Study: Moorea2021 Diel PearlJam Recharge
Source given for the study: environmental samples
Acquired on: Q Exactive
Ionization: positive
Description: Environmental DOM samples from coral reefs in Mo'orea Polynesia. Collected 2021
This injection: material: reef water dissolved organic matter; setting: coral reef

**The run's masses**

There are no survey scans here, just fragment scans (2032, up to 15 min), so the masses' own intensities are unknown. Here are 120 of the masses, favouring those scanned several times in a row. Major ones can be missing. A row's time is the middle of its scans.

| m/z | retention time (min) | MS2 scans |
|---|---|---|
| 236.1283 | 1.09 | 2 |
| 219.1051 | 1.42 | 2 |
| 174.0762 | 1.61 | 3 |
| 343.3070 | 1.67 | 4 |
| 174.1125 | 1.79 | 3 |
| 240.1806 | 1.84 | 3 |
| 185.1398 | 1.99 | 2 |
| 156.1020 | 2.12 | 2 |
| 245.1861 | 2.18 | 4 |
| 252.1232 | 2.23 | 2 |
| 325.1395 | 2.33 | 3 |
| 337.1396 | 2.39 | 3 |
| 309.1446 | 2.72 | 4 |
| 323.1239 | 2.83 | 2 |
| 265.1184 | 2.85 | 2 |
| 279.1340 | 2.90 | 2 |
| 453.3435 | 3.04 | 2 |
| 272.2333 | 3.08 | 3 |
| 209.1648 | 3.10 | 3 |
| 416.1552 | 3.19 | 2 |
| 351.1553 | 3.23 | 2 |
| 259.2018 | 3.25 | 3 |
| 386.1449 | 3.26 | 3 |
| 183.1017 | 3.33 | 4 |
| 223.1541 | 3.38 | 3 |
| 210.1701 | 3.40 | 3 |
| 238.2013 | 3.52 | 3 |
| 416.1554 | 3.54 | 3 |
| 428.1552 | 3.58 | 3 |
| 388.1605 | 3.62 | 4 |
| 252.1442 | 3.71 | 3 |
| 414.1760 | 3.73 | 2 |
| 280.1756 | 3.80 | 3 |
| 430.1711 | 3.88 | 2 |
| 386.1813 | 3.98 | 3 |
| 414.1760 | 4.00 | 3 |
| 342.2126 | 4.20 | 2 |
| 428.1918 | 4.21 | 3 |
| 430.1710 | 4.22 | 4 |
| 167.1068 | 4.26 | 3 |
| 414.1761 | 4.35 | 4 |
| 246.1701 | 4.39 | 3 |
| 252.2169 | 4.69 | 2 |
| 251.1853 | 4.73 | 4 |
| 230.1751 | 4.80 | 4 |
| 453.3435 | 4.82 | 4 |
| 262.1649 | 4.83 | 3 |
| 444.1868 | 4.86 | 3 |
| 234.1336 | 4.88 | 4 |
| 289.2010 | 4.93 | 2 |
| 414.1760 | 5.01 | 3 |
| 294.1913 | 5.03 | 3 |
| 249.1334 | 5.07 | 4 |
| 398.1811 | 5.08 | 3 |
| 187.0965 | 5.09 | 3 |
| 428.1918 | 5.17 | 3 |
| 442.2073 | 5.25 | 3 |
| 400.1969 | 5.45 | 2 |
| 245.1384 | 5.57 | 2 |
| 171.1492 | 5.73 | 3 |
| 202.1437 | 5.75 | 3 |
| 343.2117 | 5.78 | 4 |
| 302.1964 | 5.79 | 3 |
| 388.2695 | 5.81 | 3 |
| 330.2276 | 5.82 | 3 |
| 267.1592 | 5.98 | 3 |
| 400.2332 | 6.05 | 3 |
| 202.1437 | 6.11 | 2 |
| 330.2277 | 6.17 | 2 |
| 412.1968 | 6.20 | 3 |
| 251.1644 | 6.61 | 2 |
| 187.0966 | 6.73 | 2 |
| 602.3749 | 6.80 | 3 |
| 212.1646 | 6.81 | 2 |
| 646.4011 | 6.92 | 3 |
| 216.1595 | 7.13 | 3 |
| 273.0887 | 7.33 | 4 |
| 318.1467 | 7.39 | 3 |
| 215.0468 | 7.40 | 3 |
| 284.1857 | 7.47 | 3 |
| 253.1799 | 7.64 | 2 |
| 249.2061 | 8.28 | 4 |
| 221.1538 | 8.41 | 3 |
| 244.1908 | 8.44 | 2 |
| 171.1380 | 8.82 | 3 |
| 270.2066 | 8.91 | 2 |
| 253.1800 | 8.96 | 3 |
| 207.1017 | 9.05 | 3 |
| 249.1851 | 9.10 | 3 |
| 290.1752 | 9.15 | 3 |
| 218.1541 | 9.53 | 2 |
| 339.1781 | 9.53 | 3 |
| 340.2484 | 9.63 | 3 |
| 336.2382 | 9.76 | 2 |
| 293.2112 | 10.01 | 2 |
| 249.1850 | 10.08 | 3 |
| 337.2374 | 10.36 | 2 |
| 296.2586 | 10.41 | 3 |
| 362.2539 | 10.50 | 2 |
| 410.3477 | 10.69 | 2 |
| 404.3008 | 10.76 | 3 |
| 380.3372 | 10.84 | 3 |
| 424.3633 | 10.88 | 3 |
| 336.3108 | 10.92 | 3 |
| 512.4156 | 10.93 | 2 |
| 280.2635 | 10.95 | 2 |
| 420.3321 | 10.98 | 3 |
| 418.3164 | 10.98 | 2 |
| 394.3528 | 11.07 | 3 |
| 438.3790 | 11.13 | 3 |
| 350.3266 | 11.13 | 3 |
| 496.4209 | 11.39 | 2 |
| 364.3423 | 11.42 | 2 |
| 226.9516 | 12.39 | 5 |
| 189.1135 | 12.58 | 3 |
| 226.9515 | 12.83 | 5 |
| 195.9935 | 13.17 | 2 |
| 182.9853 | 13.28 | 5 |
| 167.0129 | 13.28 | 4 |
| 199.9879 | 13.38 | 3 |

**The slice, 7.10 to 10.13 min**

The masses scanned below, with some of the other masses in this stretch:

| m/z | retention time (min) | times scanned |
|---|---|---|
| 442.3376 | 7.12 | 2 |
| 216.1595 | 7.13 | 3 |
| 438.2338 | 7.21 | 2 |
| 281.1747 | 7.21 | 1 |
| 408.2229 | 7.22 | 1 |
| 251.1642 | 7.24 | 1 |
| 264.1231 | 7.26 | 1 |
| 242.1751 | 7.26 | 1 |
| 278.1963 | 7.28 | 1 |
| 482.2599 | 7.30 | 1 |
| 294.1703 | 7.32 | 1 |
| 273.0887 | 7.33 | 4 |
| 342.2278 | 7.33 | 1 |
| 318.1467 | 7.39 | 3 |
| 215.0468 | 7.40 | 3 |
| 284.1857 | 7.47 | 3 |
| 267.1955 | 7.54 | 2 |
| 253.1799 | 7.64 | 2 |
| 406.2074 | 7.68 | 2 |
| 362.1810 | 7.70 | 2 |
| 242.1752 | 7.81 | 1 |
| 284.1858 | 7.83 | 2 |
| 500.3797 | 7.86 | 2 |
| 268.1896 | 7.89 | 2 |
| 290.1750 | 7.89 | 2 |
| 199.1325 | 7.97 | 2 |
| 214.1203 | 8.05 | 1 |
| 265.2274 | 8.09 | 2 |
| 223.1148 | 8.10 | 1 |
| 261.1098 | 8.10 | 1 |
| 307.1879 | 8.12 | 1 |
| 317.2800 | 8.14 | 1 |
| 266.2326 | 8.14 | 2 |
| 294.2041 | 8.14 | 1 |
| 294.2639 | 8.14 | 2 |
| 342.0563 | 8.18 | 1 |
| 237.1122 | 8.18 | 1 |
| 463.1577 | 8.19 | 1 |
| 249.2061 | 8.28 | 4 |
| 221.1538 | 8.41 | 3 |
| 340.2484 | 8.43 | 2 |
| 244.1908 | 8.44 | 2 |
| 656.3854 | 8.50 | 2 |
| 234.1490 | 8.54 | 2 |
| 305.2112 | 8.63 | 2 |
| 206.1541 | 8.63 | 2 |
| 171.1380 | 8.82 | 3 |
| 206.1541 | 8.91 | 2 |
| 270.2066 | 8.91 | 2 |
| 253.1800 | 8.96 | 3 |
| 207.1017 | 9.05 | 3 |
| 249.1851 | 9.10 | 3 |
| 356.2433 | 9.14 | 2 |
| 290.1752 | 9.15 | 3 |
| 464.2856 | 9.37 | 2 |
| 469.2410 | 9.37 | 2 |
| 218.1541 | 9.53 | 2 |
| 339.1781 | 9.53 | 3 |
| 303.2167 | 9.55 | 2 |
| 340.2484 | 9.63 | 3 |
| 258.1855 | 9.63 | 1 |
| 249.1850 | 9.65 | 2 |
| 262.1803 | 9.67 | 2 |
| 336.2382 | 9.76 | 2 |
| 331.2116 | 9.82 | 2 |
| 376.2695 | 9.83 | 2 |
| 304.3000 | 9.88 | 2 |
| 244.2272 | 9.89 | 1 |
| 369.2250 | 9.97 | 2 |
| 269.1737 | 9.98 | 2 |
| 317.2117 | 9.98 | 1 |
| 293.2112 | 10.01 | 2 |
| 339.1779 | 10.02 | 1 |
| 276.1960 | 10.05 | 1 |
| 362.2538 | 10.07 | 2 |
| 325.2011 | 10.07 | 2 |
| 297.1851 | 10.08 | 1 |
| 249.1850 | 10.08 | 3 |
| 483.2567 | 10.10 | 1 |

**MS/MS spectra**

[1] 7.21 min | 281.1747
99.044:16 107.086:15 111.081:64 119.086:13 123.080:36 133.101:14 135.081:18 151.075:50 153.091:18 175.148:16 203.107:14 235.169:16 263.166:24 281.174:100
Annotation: Peaks explained: 151.075 C9H11O2+, 111.081 C7H11O+. The ion is C16H25O4+. Confidence 1.00.

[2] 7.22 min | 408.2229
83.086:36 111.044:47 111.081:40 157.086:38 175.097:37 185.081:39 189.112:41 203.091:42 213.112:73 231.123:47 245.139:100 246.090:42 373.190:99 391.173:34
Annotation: Fragments: 245.139 C12H21O5+, 231.123 C11H19O5+, 213.112 C11H17O4+, 203.091 C9H15O5+, 189.112 C9H17O4+, 111.044 C6H7O2+. Likely formula C18H30O9 ([M+NH4]+, ion C18H34NO9+). Confidence 0.97.

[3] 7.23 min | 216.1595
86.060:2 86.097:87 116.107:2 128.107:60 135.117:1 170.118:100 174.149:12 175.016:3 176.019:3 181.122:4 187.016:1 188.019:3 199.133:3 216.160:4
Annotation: Best structure, with high confidence: Ethyl 3-(N-butylacetamido)propionate, CCCCN(CCC(=O)OCC)C(C)=O (C11H21NO3, [M+H]+). Confidence 0.96. Class: Carboxylic acids and derivatives.
Chance of each structure for C11H21NO3 [M+H]+:
- Ethyl 3-(N-butylacetamido)propionate, CCCCN(CCC(=O)OCC)C(C)=O, p=96%
- not listed, p=4%

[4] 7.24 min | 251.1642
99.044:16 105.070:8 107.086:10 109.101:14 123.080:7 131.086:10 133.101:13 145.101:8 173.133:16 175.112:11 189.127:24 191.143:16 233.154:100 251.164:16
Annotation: Assigned ions: 233.154 C15H21O2+, 191.143 C13H19O+, 189.127 C13H17O+, 173.133 C13H17+, 109.101 C8H13+, 99.044 C5H7O2+. Likely formula C15H22O3 ([M+H]+, ion C15H23O3+). Confidence 0.95.

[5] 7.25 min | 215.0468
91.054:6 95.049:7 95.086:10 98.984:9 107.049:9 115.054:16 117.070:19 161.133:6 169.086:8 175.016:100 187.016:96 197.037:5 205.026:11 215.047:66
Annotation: Assigned product ions: 187.016 C7H8O4P+, 175.016 C6H8O4P+, 117.070 C9H9+. The ion is C9H12O4P+. Confidence 0.97.

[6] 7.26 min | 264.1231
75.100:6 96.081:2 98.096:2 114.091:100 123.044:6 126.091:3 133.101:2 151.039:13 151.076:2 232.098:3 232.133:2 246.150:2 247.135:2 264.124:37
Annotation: Assigned ions: 151.039 C8H7O3+, 123.044 C7H7O2+, 114.091 C6H12NO+. The ion is C14H18NO4+. Confidence 0.97.

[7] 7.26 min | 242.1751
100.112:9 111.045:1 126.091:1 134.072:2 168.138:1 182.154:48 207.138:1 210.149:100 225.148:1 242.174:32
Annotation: Fragment formulas: 210.149 C12H20NO2+, 182.154 C11H20NO+, 100.112 C6H14N+. Likely formula C13H23NO3 ([M+H]+, ion C13H24NO3+). Confidence 0.99.

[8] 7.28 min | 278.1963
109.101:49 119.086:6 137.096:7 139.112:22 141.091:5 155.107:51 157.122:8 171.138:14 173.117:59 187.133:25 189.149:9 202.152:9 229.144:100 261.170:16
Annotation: Assigned product ions: 229.144 C12H21O4+, 173.117 C9H17O3+. Likely formula C13H24O5 ([M+NH4]+, ion C13H28NO5+). Confidence 0.96.

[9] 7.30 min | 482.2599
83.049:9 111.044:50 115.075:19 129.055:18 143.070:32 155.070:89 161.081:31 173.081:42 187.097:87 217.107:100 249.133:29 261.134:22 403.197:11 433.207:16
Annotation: Likely formula C21H36O11 ([M+NH4]+, ion C21H40NO11+). Confidence 0.95.

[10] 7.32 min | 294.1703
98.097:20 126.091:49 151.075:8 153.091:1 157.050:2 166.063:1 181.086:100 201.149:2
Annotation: The ion is C16H24NO4+. Confidence 1.00.

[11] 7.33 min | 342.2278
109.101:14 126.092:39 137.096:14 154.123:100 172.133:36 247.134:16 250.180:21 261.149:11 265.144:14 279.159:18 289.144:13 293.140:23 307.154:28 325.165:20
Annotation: The ion is C18H32NO5+. Confidence 0.99.

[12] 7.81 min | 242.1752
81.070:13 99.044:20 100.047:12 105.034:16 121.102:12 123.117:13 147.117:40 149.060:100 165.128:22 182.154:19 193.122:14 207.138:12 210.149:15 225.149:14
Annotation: Mass differences fit NH3 to 225.149, CH4O to 210.149, H2O + NH3 to 207.138, C2H4O2 to 182.154. Likely formula C13H23NO3 ([M+H]+, ion C13H24NO3+). Confidence 0.88.

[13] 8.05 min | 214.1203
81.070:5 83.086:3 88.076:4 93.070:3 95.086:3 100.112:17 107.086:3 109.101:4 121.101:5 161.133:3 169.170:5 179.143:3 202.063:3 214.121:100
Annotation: Ion formula probably C12H17NNaO+. A better scan would help confirm this. Confidence 0.79.

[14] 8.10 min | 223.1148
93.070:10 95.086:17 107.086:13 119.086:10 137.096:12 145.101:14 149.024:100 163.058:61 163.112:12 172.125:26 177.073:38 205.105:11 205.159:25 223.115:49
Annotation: Mass differences fit H2O to 205.105, C2H6O to 177.073. The ion is C13H19OS+. A better scan would help confirm this. Confidence 0.95.

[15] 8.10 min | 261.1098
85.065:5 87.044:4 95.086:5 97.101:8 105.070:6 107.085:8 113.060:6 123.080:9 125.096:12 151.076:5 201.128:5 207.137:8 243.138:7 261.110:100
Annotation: Likely formula C13H18O4 ([M+Na]+, ion C13H18NaO4+). Confidence 0.90. Class: Benzene and substituted derivatives. Another ion of the same compound would help confirm this.

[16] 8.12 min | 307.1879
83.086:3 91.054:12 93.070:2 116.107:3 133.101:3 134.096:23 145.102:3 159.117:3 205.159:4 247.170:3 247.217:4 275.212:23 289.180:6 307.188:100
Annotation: Fragments: 205.159 C14H21O+, 91.054 C7H7+. Likely formula C16H28O4 ([M+Na]+, ion C16H28NaO4+).

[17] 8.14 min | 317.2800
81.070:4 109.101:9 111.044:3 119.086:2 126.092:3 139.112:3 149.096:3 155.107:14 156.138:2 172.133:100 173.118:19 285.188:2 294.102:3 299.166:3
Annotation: Ion formula probably C17H37N2O3+. Another ion of the same compound would help confirm this. Confidence 0.83.

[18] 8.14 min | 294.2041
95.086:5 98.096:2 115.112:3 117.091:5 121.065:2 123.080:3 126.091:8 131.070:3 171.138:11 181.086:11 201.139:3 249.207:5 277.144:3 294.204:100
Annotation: The ion is C15H29NNaO3+. Another ion of the same compound would help confirm this. Confidence 0.98.

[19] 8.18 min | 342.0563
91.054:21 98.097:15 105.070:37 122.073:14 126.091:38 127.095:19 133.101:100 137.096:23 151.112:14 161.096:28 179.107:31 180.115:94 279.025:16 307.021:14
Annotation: Small ions: 137.096 C9H13O+, 133.101 C10H13+, 126.091 C7H12NO+, 105.070 C8H9+, 91.054 C7H7+. Commonly read as 91.054 (benzyl or tropylium), though other structures fit. Formula candidates: C15H17ClNO4S+ 0.32.

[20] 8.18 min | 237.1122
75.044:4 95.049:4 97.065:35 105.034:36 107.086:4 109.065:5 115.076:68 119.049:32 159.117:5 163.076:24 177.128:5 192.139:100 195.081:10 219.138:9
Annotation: Fragment formulas: 163.076 C10H11O2+, 119.049 C8H7O+, 115.076 C6H11O2+, 109.065 C7H9O+, 105.034 C7H5O+, 97.065 C6H9O+. Likely formula C13H16O4 ([M+H]+, ion C13H17O4+). Confidence 0.98. Class: Benzene and substituted derivatives.

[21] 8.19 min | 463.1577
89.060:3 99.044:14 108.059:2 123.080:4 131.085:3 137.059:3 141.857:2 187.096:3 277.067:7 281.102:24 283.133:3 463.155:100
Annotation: Small ions: 123.080 C8H11O+, 99.044 C5H7O2+, 89.060 C4H9O2+.

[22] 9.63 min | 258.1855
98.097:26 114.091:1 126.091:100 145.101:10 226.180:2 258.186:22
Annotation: The ion is C17H24NO+. Confidence 0.95.

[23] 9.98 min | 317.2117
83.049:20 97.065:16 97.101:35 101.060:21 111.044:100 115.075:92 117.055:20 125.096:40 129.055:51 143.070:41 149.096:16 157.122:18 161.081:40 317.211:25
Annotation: The ion is C20H29O3+. Confidence 0.99.

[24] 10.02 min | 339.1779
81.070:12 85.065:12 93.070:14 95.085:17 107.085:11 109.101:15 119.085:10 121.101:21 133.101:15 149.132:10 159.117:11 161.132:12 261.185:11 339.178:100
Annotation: Likely formula C16H28O6 ([M+Na]+, ion C16H28NaO6+). Confidence 0.92. Class: Fatty Acyls. Another ion of the same compound would help confirm this.

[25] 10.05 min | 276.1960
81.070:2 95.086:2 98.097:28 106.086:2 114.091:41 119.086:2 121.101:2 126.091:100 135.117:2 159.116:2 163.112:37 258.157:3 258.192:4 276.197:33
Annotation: The ion is C17H26NO2+. Confidence 0.99.

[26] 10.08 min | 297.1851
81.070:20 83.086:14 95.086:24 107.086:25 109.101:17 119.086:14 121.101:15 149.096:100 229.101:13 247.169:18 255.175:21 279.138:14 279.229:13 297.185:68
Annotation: Assigned product ions: 149.096 C10H13O+, 107.086 C8H11+, 95.086 C7H11+. The ion is C20H25O2+. Confidence 1.00.

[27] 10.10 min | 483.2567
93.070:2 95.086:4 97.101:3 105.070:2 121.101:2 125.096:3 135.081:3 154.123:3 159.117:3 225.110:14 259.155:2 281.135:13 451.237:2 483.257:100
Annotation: Peaks explained: 225.110 C10H18NaO4+, 135.081 C9H11O+, 125.096 C8H13O+, 95.086 C7H11+. Likely formula C23H40O9 ([M+Na]+, ion C23H40NaO9+). Confidence 0.94.

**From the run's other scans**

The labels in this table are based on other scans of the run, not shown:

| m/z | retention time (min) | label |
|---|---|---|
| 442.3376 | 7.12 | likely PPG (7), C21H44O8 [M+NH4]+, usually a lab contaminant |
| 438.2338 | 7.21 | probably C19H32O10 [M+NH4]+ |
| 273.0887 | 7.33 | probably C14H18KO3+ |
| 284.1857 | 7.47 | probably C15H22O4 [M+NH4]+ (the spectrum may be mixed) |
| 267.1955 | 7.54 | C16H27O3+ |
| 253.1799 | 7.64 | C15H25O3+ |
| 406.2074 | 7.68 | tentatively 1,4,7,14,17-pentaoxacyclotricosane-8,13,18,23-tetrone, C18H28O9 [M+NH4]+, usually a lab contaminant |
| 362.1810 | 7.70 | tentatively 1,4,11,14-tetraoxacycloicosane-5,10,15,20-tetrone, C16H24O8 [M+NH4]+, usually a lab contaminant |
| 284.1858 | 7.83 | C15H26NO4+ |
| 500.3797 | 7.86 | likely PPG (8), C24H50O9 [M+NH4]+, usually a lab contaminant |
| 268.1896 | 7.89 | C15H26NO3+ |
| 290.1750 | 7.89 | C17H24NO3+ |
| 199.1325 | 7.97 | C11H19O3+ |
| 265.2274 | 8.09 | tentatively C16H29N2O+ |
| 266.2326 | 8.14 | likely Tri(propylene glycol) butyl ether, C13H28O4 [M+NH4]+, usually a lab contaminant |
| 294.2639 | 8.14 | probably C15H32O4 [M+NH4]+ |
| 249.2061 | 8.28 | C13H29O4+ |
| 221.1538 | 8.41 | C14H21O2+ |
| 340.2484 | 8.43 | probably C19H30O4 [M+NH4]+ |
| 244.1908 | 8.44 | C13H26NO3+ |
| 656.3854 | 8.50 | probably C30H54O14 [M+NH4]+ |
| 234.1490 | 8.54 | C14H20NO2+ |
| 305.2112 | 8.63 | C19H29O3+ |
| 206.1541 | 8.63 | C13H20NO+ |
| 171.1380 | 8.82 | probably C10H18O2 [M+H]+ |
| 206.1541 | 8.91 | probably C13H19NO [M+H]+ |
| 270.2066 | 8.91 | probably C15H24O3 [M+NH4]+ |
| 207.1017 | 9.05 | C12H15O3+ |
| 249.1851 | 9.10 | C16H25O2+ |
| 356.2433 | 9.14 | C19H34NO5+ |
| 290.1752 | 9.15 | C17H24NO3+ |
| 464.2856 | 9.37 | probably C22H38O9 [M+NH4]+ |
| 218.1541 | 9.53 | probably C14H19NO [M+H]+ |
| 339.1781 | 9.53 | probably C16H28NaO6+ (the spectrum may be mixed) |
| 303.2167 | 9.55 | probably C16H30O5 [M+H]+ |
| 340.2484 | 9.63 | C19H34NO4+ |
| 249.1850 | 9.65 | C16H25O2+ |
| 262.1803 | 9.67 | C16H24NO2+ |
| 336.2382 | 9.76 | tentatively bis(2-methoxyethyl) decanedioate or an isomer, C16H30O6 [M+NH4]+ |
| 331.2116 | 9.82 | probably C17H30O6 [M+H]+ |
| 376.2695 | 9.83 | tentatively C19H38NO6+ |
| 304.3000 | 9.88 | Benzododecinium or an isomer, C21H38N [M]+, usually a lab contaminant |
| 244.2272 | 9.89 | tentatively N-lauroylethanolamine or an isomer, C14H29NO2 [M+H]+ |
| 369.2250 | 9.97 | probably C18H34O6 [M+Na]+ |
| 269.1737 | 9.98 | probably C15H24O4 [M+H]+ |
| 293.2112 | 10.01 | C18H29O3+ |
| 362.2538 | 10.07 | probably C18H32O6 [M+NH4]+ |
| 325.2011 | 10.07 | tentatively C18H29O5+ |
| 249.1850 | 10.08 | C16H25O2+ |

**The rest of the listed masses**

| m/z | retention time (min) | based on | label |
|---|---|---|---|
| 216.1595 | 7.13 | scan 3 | Ethyl 3-(N-butylacetamido)propionate, C11H21NO3 [M+H]+ |
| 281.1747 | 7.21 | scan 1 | C16H25O4+ |
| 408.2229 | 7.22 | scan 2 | probably C18H30O9 [M+NH4]+ |
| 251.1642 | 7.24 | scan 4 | probably C15H22O3 [M+H]+ |
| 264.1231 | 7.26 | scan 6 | C14H18NO4+ |
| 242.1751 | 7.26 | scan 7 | probably C13H23NO3 [M+H]+ |
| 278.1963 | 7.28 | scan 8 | probably C13H24O5 [M+NH4]+ |
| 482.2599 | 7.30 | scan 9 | probably C21H36O11 [M+NH4]+ |
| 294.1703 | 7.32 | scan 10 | C16H24NO4+ |
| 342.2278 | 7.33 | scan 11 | C18H32NO5+ |
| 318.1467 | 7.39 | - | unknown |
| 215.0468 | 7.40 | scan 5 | C9H12O4P+ |
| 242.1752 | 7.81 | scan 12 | probably C13H23NO3 [M+H]+ |
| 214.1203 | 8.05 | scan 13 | tentatively C12H17NNaO+ |
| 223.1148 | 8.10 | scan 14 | probably C13H19OS+ |
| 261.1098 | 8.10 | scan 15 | probably C13H18O4 [M+Na]+ |
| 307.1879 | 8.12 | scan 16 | probably C16H28O4 [M+Na]+ |
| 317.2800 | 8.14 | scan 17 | tentatively C17H37N2O3+ |
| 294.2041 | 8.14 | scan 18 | probably C15H29NNaO3+ |
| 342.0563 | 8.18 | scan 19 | unknown |
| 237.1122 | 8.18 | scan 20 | probably C13H16O4 [M+H]+ |
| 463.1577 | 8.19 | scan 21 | unknown |
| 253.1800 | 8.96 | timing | probably [M+H]+ of the molecule that gives 270.2066 (C15H24O3) |
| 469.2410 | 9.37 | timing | probably [M+Na]+ of the molecule that gives 464.2856 (C22H38O9) |
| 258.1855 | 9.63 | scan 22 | C17H24NO+ |
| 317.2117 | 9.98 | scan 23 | C20H29O3+ |
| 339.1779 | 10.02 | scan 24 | probably C16H28O6 [M+Na]+ |
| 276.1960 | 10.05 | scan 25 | C17H26NO2+ |
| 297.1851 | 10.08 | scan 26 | C20H25O2+ |
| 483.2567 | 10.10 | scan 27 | probably C23H40O9 [M+Na]+ |

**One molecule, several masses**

- At 8.91 min, 2 masses probably come from one molecule, C15H24O3: 270.2066 [M+NH4]+ and 253.1800 [M+H]+.
- At 9.37 min, 2 masses probably come from one molecule, C22H38O9: 464.2856 [M+NH4]+ and 469.2410 [M+Na]+.